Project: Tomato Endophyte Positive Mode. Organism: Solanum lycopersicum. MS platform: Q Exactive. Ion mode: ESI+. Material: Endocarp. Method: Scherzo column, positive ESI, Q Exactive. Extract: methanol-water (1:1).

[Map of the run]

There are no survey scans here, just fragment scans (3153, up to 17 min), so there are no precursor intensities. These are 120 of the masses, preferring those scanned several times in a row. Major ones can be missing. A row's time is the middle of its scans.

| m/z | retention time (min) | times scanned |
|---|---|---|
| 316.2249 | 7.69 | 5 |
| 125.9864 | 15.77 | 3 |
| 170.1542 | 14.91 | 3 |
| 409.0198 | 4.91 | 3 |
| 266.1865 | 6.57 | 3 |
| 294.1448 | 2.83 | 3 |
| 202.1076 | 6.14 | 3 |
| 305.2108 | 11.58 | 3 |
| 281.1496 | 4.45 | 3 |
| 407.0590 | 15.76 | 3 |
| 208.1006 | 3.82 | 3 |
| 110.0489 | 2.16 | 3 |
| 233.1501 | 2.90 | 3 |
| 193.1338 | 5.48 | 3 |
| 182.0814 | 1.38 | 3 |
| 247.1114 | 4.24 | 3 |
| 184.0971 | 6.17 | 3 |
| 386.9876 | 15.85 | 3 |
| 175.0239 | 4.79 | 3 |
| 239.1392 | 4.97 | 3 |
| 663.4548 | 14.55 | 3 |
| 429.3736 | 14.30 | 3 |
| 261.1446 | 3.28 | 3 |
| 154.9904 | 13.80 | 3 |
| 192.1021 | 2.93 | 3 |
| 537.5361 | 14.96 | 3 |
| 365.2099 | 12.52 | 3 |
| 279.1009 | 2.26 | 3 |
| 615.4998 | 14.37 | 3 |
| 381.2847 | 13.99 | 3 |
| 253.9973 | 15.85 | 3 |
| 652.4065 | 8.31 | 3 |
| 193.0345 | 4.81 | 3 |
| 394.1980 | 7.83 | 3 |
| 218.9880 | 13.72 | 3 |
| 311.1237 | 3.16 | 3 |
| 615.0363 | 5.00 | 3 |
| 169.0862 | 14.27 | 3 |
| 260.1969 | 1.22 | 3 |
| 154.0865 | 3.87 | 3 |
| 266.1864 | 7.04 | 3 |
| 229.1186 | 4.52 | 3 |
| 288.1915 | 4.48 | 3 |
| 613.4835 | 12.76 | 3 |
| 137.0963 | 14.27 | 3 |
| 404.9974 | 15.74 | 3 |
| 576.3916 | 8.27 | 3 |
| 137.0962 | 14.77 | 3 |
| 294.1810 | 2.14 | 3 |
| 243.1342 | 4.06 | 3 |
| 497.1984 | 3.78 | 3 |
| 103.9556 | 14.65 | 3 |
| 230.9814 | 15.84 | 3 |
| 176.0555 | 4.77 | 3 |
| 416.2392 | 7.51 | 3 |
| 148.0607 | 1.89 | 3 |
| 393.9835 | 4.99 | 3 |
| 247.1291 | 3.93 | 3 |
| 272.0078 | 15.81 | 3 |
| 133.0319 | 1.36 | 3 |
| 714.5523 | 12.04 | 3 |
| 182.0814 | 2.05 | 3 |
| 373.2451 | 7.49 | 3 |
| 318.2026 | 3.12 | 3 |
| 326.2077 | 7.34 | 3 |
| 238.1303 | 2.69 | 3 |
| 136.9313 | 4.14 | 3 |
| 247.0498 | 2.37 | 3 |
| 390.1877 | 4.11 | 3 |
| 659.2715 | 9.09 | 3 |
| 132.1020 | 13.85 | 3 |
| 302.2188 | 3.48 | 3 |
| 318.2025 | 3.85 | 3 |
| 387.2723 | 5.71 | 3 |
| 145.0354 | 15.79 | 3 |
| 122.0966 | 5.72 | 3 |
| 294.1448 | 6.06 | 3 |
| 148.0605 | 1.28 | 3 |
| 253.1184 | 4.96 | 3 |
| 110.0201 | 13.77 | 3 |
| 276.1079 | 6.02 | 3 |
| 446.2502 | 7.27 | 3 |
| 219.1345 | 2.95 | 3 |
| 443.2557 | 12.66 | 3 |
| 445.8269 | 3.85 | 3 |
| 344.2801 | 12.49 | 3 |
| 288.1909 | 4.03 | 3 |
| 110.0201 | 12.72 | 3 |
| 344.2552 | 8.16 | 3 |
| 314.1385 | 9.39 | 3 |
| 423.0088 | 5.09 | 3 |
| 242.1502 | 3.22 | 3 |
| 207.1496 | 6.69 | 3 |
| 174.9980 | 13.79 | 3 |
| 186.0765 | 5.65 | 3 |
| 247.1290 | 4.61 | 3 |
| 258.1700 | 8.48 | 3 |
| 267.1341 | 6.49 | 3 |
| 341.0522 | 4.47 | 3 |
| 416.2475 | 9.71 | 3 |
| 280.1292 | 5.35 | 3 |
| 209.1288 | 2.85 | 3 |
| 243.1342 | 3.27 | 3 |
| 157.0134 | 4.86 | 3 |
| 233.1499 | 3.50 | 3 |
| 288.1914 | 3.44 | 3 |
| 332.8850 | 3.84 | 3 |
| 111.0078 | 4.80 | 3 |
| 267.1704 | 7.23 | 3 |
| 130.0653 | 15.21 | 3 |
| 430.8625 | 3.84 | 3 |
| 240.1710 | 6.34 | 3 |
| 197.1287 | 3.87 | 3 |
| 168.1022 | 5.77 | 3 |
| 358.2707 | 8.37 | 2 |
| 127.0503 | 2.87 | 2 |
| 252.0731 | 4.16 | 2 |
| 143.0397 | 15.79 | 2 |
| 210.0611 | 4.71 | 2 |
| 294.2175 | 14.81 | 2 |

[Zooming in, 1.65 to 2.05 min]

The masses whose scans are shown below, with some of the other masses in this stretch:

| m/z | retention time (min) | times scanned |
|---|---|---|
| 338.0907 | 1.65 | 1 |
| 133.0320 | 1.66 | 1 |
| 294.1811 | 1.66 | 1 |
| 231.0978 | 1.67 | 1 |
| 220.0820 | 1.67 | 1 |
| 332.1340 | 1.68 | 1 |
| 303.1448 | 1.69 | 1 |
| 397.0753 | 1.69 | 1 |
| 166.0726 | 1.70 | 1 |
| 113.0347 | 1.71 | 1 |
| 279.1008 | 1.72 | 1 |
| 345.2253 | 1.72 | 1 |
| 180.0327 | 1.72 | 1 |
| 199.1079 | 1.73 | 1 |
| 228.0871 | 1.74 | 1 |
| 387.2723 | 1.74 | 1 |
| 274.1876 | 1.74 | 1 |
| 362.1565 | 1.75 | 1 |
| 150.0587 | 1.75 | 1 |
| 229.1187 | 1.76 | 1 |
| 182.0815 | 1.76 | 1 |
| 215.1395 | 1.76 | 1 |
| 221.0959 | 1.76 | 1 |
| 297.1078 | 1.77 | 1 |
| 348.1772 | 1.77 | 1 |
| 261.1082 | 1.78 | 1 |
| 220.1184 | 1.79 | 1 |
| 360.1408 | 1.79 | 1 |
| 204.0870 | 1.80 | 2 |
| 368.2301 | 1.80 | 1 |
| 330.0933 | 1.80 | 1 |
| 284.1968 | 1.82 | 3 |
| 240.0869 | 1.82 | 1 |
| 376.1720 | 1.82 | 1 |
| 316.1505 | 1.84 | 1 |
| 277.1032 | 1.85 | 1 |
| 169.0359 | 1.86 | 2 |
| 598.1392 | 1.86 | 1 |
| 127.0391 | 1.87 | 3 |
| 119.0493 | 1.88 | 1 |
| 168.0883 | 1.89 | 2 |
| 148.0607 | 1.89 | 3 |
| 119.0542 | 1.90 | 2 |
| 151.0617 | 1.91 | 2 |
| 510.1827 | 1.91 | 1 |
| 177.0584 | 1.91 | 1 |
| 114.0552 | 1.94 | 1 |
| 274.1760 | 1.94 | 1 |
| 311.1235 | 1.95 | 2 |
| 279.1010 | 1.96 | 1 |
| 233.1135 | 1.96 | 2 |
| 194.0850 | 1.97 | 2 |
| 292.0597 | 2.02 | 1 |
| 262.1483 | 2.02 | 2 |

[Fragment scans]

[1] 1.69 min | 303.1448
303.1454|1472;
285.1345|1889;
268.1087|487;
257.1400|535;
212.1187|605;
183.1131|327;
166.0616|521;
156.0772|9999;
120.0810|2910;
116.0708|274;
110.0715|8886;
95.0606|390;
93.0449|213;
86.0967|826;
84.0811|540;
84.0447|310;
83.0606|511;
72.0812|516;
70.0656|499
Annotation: Tentatively Phe-his, NC(Cc1ccccc1)C(=O)NC(Cc1cnc[nH]1)C(=O)O or a related isomer (C15H18N4O3, [M+H]+). Likely class: Carboxylic acids and derivatives.
Peaks:
303.1454 C15H19N4O3+ (precursor)
285.1345 C15H17N4O2+ (loss of H2O)
268.1087 C15H14N3O2+ (loss of H2O + NH3)
257.1400 C14H17N4O+ (loss of CH2O2)
212.1187 C13H14N3+ (loss of C2H5NO3)
166.0616 C7H8N3O2+
156.0772 C6H10N3O2+
120.0810 C8H10N+
110.0715 C5H8N3+
86.0967 C5H12N+
84.0811 C5H10N+
83.0606 C4H7N2+
72.0812 C4H10N+
70.0656 C4H8N+

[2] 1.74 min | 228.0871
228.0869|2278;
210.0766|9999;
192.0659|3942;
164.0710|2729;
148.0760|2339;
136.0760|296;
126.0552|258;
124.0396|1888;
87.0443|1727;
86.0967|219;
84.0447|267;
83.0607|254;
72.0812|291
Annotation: Likely formula C10H13NO5 ([M+H]+, ion C10H14NO5+).
Peaks:
228.0869 C10H14NO5+ (precursor)
210.0766 C10H12NO4+ (loss of H2O)
192.0659 C10H10NO3+ (loss of 2 H2O)
164.0710 C9H10NO2+ (loss of CH2O2 + H2O)
148.0760 C9H10NO+ (loss of CH4O4)
124.0396 C6H6NO2+
87.0443 C4H7O2+

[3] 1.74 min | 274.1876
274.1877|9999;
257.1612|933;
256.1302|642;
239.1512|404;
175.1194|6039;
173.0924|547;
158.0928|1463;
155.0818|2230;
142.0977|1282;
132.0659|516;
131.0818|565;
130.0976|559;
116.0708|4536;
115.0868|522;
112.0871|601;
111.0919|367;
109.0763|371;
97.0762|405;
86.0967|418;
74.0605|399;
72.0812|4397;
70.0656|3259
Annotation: Likely formula C11H23N5O3 ([M+H]+, ion C11H24N5O3+). Likely class: Carboxylic acids and derivatives.
Peaks:
274.1877 C11H24N5O3+ (precursor)
257.1612 C11H21N4O3+ (loss of NH3)
239.1512 C11H19N4O2+ (loss of H2O + NH3)
175.1194 C6H15N4O2+ (loss of C5H9NO)
173.0924 C7H13N2O3+
158.0928 C6H12N3O2+
155.0818 C7H11N2O2+
142.0977 C6H12N3O+
132.0659 C5H10NO3+
131.0818 C5H11N2O2+
130.0976 C5H12N3O+
116.0708 C5H10NO2+
115.0868 C5H11N2O+
112.0871 C5H10N3+
111.0919 C6H11N2+
109.0763 C6H9N2+
97.0762 C5H9N2+
86.0967 C5H12N+
74.0605 C3H8NO+
72.0812 C4H10N+
70.0656 C4H8N+

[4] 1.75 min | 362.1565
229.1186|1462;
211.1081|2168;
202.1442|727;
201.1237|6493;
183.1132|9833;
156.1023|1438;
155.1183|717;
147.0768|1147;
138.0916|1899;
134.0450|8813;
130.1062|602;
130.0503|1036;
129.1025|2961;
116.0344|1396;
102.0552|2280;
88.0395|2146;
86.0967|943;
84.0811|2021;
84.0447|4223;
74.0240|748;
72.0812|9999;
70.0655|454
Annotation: Likely formula C14H23N3O8 ([M+H]+, ion C14H24N3O8+). Likely class: Polypeptides.
Structure candidates for C14H23N3O8 [M+H]+, most likely first:
48% Glu-Val-Asp, CC(C)C(NC(=O)C(N)CCC(=O)O)C(=O)NC(CC(=O)O)C(=O)O
52% other
Peaks:
229.1186 C10H17N2O4+
211.1081 C10H15N2O3+
202.1442 C10H20NO3+
201.1237 C9H17N2O3+
183.1132 C9H15N2O2+
156.1023 C8H14NO2+
155.1183 C8H15N2O+
147.0768 C5H11N2O3+
138.0916 C8H12NO+
134.0450 C4H8NO4+
130.0503 C5H8NO3+
129.1025 C6H13N2O+
116.0344 C4H6NO3+
102.0552 C4H8NO2+
88.0395 C3H6NO2+
86.0967 C5H12N+
84.0811 C5H10N+
84.0447 C4H6NO+
74.0240 C2H4NO2+
72.0812 C4H10N+
70.0655 C4H8N+

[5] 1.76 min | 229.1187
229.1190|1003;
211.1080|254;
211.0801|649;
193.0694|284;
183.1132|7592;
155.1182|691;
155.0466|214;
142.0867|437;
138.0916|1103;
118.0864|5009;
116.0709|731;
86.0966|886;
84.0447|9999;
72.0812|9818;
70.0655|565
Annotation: Composition C10H17N2O4+; not identified further.
Structure candidates for C10H16N2O4 [M+H]+, most likely first:
29% Pyroglutamylvaline, CC(C)C(NC(=O)C1CCC(=O)N1)C(=O)O
7% 3-(3,6-dioxo-5-propan-2-ylpiperazin-2-yl)propanoic acid, CC(C)C1NC(=O)C(CCC(=O)O)NC1=O
64% other
Peaks:
229.1190 C10H17N2O4+ (precursor)
183.1132 C9H15N2O2+ (loss of CH2O2)
155.1182 C8H15N2O+ (loss of C2H2O3)
142.0867 C7H12NO2+ (loss of C3H5NO2)
138.0916 C8H12NO+ (loss of C2H5NO3)
118.0864 C5H12NO2+
116.0709 C5H10NO2+
86.0966 C5H12N+
84.0447 C4H6NO+
72.0812 C4H10N+
70.0655 C4H8N+

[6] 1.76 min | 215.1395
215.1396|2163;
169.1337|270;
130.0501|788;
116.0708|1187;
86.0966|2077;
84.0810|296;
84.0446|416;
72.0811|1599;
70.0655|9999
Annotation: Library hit: H-Pro-Val-OH; C10H18N2O3; [M+H]+; CC(C)C(NC(=O)C1CCCN1)C(=O)O.
Peaks:
215.1396 C10H19N2O3+ (precursor)
169.1337 C9H17N2O+ (loss of CH2O2)
116.0708 C5H10NO2+ (loss of C5H9NO)
86.0966 C5H12N+
84.0810 C5H10N+
84.0446 C4H6NO+
72.0811 C4H10N+ valine immonium
70.0655 C4H8N+ pyrrolinium (proline/pyrrolidine immonium)

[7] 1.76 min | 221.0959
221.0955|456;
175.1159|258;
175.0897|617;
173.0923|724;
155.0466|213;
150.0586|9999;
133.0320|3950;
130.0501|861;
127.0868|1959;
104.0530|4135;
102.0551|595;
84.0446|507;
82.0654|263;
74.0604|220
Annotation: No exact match. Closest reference: Met-C4:0, CCCC(=O)NC(CCSC)C(=O)O ([M+H]+ 220.1002), shifted by +0.9952 (+N -CH). So [M+H]+ of C8H16N2O3S. The link is tentative.
Peaks:
221.0955 C8H17N2O3S+ (precursor)
175.0897 C7H15N2OS+ (loss of CH2O2)
173.0923 C7H13N2O3+ (loss of CH4S)
150.0586 C5H12NO2S+ (loss of C3H5NO)
133.0320 C5H9O2S+ (loss of C3H8N2O)
127.0868 C6H11N2O+ (loss of C2H6O2S)
104.0530 C4H10NS+
102.0551 C4H8NO2+
74.0604 C3H8NO+

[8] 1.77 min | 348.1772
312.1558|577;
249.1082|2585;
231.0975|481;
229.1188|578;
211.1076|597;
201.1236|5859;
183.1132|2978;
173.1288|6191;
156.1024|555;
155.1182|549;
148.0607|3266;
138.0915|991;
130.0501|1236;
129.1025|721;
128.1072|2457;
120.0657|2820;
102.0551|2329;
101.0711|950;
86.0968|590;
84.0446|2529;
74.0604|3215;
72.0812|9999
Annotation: Tentatively Val-Thr-Glu, CC(C)C(N)C(=O)NC(C(=O)NC(CCC(=O)O)C(=O)O)C(C)O or a related isomer (C14H25N3O7, [M+H]+).
Structure candidates for C14H25N3O7 [M+H]+, most likely first:
29% Val-Thr-Glu, CC(C)C(N)C(=O)NC(C(=O)NC(CCC(=O)O)C(=O)O)C(C)O
71% other
Peaks:
312.1558 C14H22N3O5+ (loss of 2 H2O)
249.1082 C9H17N2O6+ (loss of C5H9NO)
231.0975 C9H15N2O5+
229.1188 C10H17N2O4+
211.1076 C10H15N2O3+
201.1236 C9H17N2O3+
183.1132 C9H15N2O2+
173.1288 C8H17N2O2+
156.1024 C8H14NO2+
155.1182 C8H15N2O+
148.0607 C5H10NO4+
138.0915 C8H12NO+
130.0501 C5H8NO3+
129.1025 C6H13N2O+
128.1072 C7H14NO+
120.0657 C4H10NO3+
102.0551 C4H8NO2+
101.0711 C4H9N2O+
86.0968 C5H12N+
84.0446 C4H6NO+
74.0604 C3H8NO+
72.0812 C4H10N+

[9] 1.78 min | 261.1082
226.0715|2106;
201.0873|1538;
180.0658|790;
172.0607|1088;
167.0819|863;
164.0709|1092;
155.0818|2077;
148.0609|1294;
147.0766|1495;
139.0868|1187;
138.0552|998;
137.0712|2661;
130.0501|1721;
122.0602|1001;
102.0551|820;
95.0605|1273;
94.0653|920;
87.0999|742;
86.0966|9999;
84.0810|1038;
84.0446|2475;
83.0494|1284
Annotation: Tentative composition C10H17N2O6+.
Peaks:
226.0715 C10H12NO5+ (loss of H2O + NH3)
201.0873 C8H13N2O4+ (loss of C2H4O2)
180.0658 C9H10NO3+
172.0607 C7H10NO4+ (loss of C3H7NO2)
167.0819 C8H11N2O2+ (loss of C2H6O4)
164.0709 C9H10NO2+
155.0818 C7H11N2O2+
148.0609 C5H10NO4+
147.0766 C5H11N2O3+
139.0868 C7H11N2O+
138.0552 C7H8NO2+
137.0712 C7H9N2O+
130.0501 C5H8NO3+
122.0602 C7H8NO+
102.0551 C4H8NO2+
95.0605 C5H7N2+
94.0653 C6H8N+
86.0966 C5H12N+
84.0810 C5H10N+
84.0446 C4H6NO+
83.0494 C5H7O+

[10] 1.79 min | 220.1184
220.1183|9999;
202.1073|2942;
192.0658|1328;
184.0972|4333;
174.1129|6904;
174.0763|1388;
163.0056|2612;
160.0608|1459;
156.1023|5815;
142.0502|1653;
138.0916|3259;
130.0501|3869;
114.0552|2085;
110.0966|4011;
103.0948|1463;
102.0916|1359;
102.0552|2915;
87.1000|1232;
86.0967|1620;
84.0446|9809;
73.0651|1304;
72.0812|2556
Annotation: Likely formula C9H17NO5 ([M+H]+, ion C9H18NO5+).
Structure candidates for C9H17NO5 [M+H]+, most likely first:
11% 2-(2-hydroxybutylamino)pentanedioic acid, CCC(O)CNC(CCC(=O)O)C(=O)O
8% CC(O)C(C)NC(CCC(=O)O)C(=O)O (in silico)
3% O=C(O)CCC(NCCCCO)C(=O)O (in silico)
78% other
Peaks:
220.1183 C9H18NO5+ (precursor)
202.1073 C9H16NO4+ (loss of H2O)
184.0972 C9H14NO3+ (loss of 2 H2O)
174.1129 C8H16NO3+ (loss of CH2O2)
174.0763 C7H12NO4+ (loss of C2H6O)
160.0608 C6H10NO4+ (loss of C3H8O)
156.1023 C8H14NO2+ (loss of CH2O2 + H2O)
142.0502 C6H8NO3+
138.0916 C8H12NO+
130.0501 C5H8NO3+ (loss of C4H10O2)
114.0552 C5H8NO2+
110.0966 C7H12N+
102.0916 C5H12NO+
102.0552 C4H8NO2+
86.0967 C5H12N+
84.0446 C4H6NO+
73.0651 C4H9O+
72.0812 C4H10N+

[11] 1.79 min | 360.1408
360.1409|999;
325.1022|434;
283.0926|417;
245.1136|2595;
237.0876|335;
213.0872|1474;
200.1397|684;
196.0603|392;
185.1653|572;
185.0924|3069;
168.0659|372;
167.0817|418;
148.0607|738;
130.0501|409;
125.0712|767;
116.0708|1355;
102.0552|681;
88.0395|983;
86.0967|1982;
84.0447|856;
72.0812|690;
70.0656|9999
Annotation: Tentatively Asp-Pro-Glu, NC(CC(=O)O)C(=O)N1CCCC1C(=O)NC(CCC(=O)O)C(=O)O or a related isomer (C14H21N3O8, [M+H]+).
Peaks:
360.1409 C14H22N3O8+ (precursor)
325.1022 C14H17N2O7+ (loss of H2O + NH3)
283.0926 C12H15N2O6+ (loss of C2H7NO2)
245.1136 C10H17N2O5+
213.0872 C9H13N2O4+
200.1397 C9H18N3O2+
185.0924 C8H13N2O3+
167.0817 C8H11N2O2+
148.0607 C5H10NO4+
130.0501 C5H8NO3+
125.0712 C6H9N2O+
116.0708 C5H10NO2+
102.0552 C4H8NO2+
88.0395 C3H6NO2+
86.0967 C5H12N+
84.0447 C4H6NO+
72.0812 C4H10N+
70.0656 C4H8N+

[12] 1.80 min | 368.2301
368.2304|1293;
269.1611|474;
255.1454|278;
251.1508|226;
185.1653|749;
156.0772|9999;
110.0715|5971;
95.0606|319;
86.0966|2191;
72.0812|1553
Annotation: Likely formula C17H29N5O4 ([M+H]+, ion C17H30N5O4+). Likely class: Polypeptides.
Peaks:
368.2304 C17H30N5O4+ (precursor)
269.1611 C12H21N4O3+ (loss of C5H9NO)
185.1653 C10H21N2O+
156.0772 C6H10N3O2+
110.0715 C5H8N3+
86.0966 C5H12N+
72.0812 C4H10N+

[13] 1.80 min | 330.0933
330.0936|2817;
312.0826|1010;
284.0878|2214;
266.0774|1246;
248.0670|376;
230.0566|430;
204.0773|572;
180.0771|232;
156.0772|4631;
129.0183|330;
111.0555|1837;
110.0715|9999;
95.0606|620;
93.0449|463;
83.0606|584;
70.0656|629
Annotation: Likely formula C12H15N3O8 ([M+H]+, ion C12H16N3O8+).
Structure candidates for C12H15N3O8 [M+H]+, most likely first:
13% O=C(O)CC(O)(CC(=O)NC(Cc1cnc[nH]1)C(=O)O)C(=O)O (in silico)
6% O=C(O)CC(O)(CC(=O)O)C(=O)NC(Cc1cnc[nH]1)C(=O)O (in silico)
81% other
Peaks:
330.0936 C12H16N3O8+ (precursor)
312.0826 C12H14N3O7+ (loss of H2O)
284.0878 C11H14N3O6+ (loss of CH2O2)
266.0774 C11H12N3O5+ (loss of CH2O2 + H2O)
230.0566 C11H8N3O3+
204.0773 C10H10N3O2+
156.0772 C6H10N3O2+
111.0555 C5H7N2O+
110.0715 C5H8N3+
95.0606 C5H7N2+
93.0449 C5H5N2+
83.0606 C4H7N2+
70.0656 C4H8N+

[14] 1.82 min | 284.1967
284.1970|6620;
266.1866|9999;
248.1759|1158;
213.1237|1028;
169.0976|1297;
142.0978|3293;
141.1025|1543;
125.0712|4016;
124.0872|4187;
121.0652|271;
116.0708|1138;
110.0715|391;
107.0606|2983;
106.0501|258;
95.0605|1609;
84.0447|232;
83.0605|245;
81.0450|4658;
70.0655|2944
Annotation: Likely formula C14H25N3O3 ([M+H]+, ion C14H26N3O3+).
Structure candidates for C14H25N3O3 [M+H]+, most likely first:
7% CCCCCC(O)CC(=O)NC(CO)Cc1cnc[nH]1 (in silico)
3% CCC(O)CCCCC(=O)NC(CO)Cc1cnc[nH]1 (in silico)
3% O=C(CCCCCCCO)NC(CO)Cc1cnc[nH]1 (in silico)
87% other
Peaks:
284.1970 C14H26N3O3+ (precursor)
266.1866 C14H24N3O2+ (loss of H2O)
248.1759 C14H22N3O+ (loss of 2 H2O)
213.1237 C10H17N2O3+ (loss of C4H9N)
169.0976 C8H13N2O2+
142.0978 C6H12N3O+
141.1025 C7H13N2O+
125.0712 C6H9N2O+
124.0872 C6H10N3+
116.0708 C5H10NO2+
107.0606 C6H7N2+
95.0605 C5H7N2+
81.0450 C4H5N2+
70.0655 C4H8N+

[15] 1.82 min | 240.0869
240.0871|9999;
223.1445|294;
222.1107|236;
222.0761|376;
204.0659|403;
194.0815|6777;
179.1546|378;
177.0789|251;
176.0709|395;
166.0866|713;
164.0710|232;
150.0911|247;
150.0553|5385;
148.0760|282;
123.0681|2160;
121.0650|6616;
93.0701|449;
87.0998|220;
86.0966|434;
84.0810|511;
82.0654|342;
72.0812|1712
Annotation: Likely formula C11H13NO5 ([M+H]+, ion C11H14NO5+).
Peaks:
240.0871 C11H14NO5+ (precursor)
222.0761 C11H12NO4+ (loss of H2O)
204.0659 C11H10NO3+ (loss of 2 H2O)
194.0815 C10H12NO3+ (loss of CH2O2)
176.0709 C10H10NO2+ (loss of CH2O2 + H2O)
166.0866 C9H12NO2+ (loss of C2H2O3)
150.0553 C8H8NO2+ (loss of C3H6O3)
148.0760 C9H10NO+ (loss of C2H4O4)
121.0650 C8H9O+
93.0701 C7H9+
84.0810 C5H10N+
82.0654 C5H8N+
72.0812 C4H10N+

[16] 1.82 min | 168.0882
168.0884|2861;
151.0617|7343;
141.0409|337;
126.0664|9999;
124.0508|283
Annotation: Likely formula C6H9N5O ([M+H]+, ion C6H10N5O+).
Peaks:
168.0884 C6H10N5O+ (precursor)
151.0617 C6H7N4O+ (loss of NH3)
126.0664 C5H8N3O+ (loss of CH2N2)

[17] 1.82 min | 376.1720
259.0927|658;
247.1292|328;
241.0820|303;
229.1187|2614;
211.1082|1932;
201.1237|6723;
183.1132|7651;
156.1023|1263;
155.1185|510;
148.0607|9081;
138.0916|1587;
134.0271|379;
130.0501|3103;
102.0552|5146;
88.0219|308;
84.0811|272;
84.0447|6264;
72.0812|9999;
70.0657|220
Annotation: Tentatively Glu-Val-Glu, CC(C)C(NC(=O)C(N)CCC(=O)O)C(=O)NC(CCC(=O)O)C(=O)O or a related isomer (C15H25N3O8, [M+H]+).
Peaks:
259.0927 C10H15N2O6+
229.1187 C10H17N2O4+
211.1082 C10H15N2O3+
201.1237 C9H17N2O3+
183.1132 C9H15N2O2+
156.1023 C8H14NO2+
155.1185 C8H15N2O+
148.0607 C5H10NO4+
138.0916 C8H12NO+
130.0501 C5H8NO3+
102.0552 C4H8NO2+
84.0447 C4H6NO+
72.0812 C4H10N+

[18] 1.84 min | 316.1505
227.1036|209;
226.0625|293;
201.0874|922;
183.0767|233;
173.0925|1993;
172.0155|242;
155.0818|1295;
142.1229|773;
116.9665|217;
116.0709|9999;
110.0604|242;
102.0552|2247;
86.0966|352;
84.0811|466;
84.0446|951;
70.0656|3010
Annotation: Likely formula C13H21N3O6 ([M+H]+, ion C13H22N3O6+). Likely class: Polypeptides.
Structure candidates for C13H21N3O6 [M+H]+, most likely first:
48% Glu-Ala-Pro, CC(NC(=O)C(N)CCC(=O)O)C(=O)N1CCCC1C(=O)O
52% other
Peaks:
201.0874 C8H13N2O4+
173.0925 C7H13N2O3+
155.0818 C7H11N2O2+
142.1229 C8H16NO+
116.0709 C5H10NO2+
102.0552 C4H8NO2+
84.0811 C5H10N+
84.0446 C4H6NO+
70.0656 C4H8N+

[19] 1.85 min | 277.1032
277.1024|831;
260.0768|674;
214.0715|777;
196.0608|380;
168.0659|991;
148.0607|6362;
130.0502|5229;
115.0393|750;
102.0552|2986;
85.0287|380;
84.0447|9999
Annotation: Level 2: .gamma.-Glutamyl-L-glutamic Acid | C10H16N2O7 | [M+H]+ | NC(CCC(=O)NC(CCC(=O)O)C(=O)O)C(=O)O.
Peaks:
277.1024 C10H17N2O7+ (precursor)
260.0768 C10H14NO7+ (loss of NH3)
214.0715 C9H12NO5+ (loss of CH5NO2)
196.0608 C9H10NO4+
168.0659 C8H10NO3+
148.0607 C5H10NO4+
130.0502 C5H8NO3+
102.0552 C4H8NO2+
85.0287 C4H5O2+
84.0447 C4H6NO+

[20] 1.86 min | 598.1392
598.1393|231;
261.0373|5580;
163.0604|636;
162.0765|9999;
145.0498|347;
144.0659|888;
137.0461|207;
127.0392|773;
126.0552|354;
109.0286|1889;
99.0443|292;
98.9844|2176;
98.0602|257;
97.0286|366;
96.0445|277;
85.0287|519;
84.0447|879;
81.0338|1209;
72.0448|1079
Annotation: Composition C18H33NO19P+; not identified further.
Peaks:
598.1393 C18H33NO19P+ (precursor)
261.0373 C6H14O9P+
163.0604 C6H11O5+
162.0765 C6H12NO4+
144.0659 C6H10NO3+
127.0392 C6H7O3+
109.0286 C6H5O2+
98.9844 H4O4P+
85.0287 C4H5O2+
84.0447 C4H6NO+
81.0338 C5H5O+
72.0448 C3H6NO+

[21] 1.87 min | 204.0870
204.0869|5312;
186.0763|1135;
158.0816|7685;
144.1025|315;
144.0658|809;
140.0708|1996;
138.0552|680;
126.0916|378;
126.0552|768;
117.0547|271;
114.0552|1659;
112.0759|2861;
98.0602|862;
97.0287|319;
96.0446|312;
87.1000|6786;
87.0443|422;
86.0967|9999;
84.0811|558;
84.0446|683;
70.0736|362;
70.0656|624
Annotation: Composition C8H14NO5+; not identified further.
Structure candidates, most likely first:
14% CN(C=O)C1C(O)OC(CO)C(O)C1O as [M+H-H2O]+
4% CC1=NC2C(O1)OC(CO)C(O)C2O as [M+H]+
82% other
Peaks:
204.0869 C8H14NO5+ (precursor)
186.0763 C8H12NO4+ (loss of H2O)
158.0816 C7H12NO3+ (loss of CH2O2)
144.0658 C6H10NO3+ (loss of C2H4O2)
140.0708 C7H10NO2+ (loss of CH2O2 + H2O)
138.0552 C7H8NO2+
126.0552 C6H8NO2+ (loss of C2H6O3)
114.0552 C5H8NO2+ (loss of C3H6O3)
112.0759 C6H10NO+ (loss of C2H4O4)
98.0602 C5H8NO+
87.0443 C4H7O2+
86.0967 C5H12N+
84.0811 C5H10N+
84.0446 C4H6NO+
70.0656 C4H8N+

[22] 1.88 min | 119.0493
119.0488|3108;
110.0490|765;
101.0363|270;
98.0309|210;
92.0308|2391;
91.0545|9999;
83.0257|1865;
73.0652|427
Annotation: Composition C8H7O+; not identified further. May be an in-source fragment.
Peaks:
119.0488 C8H7O+ (precursor)
91.0545 C7H7+ (loss of CO)

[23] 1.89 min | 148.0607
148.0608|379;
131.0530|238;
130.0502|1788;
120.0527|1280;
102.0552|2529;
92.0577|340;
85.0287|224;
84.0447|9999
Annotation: glutamic acid, C5H9NO4, [M+H]+, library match (level 2). SMILES NC(CCC(=O)O)C(=O)O.
Peaks:
148.0608 C5H10NO4+ (precursor)
130.0502 C5H8NO3+ (loss of H2O)
102.0552 C4H8NO2+ (loss of CH2O2)
85.0287 C4H5O2+ (loss of CH5NO2)
84.0447 C4H6NO+ (loss of CH2O2 + H2O)

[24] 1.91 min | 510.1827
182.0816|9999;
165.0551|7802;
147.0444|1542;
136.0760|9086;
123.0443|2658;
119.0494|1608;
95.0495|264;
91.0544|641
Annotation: Candidate ion formulas, none certain: C20H32NO14+ 0.88. If C20H32NO14+: assigned product ions: 182.0816 C9H12NO3+, 165.0551 C9H9O3+, 147.0444 C9H7O2+, 123.0443 C7H7O2+, 119.0494 C8H7O+, 91.0544 C7H7+.

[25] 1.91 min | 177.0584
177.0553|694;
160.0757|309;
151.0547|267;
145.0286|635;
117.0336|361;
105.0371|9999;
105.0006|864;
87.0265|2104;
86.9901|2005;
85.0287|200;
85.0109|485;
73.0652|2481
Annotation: Composition C7H13O3S+; not identified further.
Peaks:
105.0371 C4H9OS+ (loss of C3H4O2)
105.0006 C3H5O2S+ (loss of C4H8O)
87.0265 C4H7S+ (loss of C3H6O3)
86.9901 C3H3OS+ (loss of C4H10O2)
85.0109 C4H5S+ (loss of C3H8O3)
73.0652 C4H9O+

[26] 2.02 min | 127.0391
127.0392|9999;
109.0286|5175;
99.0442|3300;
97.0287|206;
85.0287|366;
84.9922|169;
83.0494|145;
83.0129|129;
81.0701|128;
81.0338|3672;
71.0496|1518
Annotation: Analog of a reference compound (Cc1cc(O)c(C)o1); mass difference +13.9793, +O -H2. So [M+H]+ of C6H6O3. Suggests CH2 oxidized to a carbonyl. The link is tentative.
Peaks:
127.0392 C6H7O3+ (precursor)
109.0286 C6H5O2+ (loss of H2O)
99.0442 C5H7O2+ (loss of CO)
85.0287 C4H5O2+ (loss of C2H2O)
84.9922 C3HO3+ (loss of C3H6)
83.0129 C4H3O2+ (loss of C2H4O)
81.0338 C5H5O+ (loss of CH2O2)
71.0496 C4H7O+ (loss of C2O2)

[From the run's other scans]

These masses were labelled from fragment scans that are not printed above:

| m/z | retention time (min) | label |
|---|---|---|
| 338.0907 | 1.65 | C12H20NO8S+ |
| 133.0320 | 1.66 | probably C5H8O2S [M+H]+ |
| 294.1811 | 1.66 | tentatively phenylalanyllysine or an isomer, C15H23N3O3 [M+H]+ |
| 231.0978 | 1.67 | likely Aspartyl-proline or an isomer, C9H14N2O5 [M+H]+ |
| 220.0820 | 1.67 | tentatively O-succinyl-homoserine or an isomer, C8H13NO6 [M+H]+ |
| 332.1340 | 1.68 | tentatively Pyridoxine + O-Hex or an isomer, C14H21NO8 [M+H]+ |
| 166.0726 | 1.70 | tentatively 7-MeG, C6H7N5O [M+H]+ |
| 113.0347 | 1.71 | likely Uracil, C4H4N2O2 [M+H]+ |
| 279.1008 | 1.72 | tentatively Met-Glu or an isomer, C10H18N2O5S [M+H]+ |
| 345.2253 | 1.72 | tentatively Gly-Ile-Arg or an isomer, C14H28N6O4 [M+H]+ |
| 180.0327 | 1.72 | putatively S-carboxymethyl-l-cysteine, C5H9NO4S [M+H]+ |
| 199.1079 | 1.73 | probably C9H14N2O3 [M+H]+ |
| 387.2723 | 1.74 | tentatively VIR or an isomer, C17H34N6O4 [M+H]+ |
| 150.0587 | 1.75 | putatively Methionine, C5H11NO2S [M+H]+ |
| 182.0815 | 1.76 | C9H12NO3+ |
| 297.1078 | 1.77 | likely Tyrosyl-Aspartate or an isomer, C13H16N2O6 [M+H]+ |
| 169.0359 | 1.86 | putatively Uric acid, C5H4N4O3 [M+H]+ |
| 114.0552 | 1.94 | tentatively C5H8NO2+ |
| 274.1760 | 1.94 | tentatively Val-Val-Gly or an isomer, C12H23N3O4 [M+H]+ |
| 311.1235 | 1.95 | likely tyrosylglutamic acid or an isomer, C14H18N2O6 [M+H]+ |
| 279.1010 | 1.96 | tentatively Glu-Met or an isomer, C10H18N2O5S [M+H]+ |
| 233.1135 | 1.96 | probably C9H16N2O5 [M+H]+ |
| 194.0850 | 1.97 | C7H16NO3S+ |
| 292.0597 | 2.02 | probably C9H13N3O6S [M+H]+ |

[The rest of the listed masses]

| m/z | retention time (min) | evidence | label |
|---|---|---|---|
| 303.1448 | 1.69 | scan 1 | tentatively Phe-his or an isomer, C15H18N4O3 [M+H]+ |
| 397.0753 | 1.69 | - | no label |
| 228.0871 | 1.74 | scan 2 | probably C10H13NO5 [M+H]+ |
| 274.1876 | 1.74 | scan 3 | probably C11H23N5O3 [M+H]+ |
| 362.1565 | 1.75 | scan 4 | probably C14H23N3O8 [M+H]+ |
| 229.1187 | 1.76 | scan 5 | C10H17N2O4+ |
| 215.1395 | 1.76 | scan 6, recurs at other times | putatively H-Pro-Val-OH, C10H18N2O3 [M+H]+ (perhaps background, or a peak's tail) |
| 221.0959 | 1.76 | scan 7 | probably C8H16N2O3S [M+H]+ |
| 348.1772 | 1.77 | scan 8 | tentatively Val-Thr-Glu or an isomer, C14H25N3O7 [M+H]+ |
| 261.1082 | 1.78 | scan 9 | tentatively C10H17N2O6+ |
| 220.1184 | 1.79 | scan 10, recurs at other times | probably C9H17NO5 [M+H]+ (perhaps background, or a peak's tail) |
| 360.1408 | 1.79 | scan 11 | tentatively Asp-Pro-Glu or an isomer, C14H21N3O8 [M+H]+ |
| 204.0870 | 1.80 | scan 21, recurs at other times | C8H14NO5+ (perhaps background, or a peak's tail) |
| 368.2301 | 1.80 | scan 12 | probably C17H29N5O4 [M+H]+ |
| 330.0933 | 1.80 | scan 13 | probably C12H15N3O8 [M+H]+ |
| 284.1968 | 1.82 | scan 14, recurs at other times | probably C14H25N3O3 [M+H]+ (perhaps background, or a peak's tail) |
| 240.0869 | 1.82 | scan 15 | probably C11H13NO5 [M+H]+ |
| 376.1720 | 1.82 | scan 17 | tentatively Glu-Val-Glu or an isomer, C15H25N3O8 [M+H]+ |
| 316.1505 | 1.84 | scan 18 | probably C13H21N3O6 [M+H]+ |
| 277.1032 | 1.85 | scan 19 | putatively .gamma.-Glutamyl-L-glutamic Acid, C10H16N2O7 [M+H]+ |
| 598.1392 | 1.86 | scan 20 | C18H33NO19P+ |
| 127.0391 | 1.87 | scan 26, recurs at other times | probably C6H6O3 [M+H]+ (perhaps background, or a peak's tail) |
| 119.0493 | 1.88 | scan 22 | C8H7O+ |
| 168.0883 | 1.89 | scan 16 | probably C6H9N5O [M+H]+ |
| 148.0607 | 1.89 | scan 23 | putatively glutamic acid, C5H9NO4 [M+H]+ |
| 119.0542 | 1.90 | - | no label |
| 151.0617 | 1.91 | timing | probably [M+H-NH3]+ of the molecule that gives 168.0883 (C6H9N5O) |
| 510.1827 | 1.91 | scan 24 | no label |
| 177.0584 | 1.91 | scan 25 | C7H13O3S+ |
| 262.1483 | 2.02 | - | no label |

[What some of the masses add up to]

- At 1.89 min, 2 masses probably come from one molecule, C6H9N5O: 168.0883 [M+H]+ and 151.0617 [M+H-NH3]+.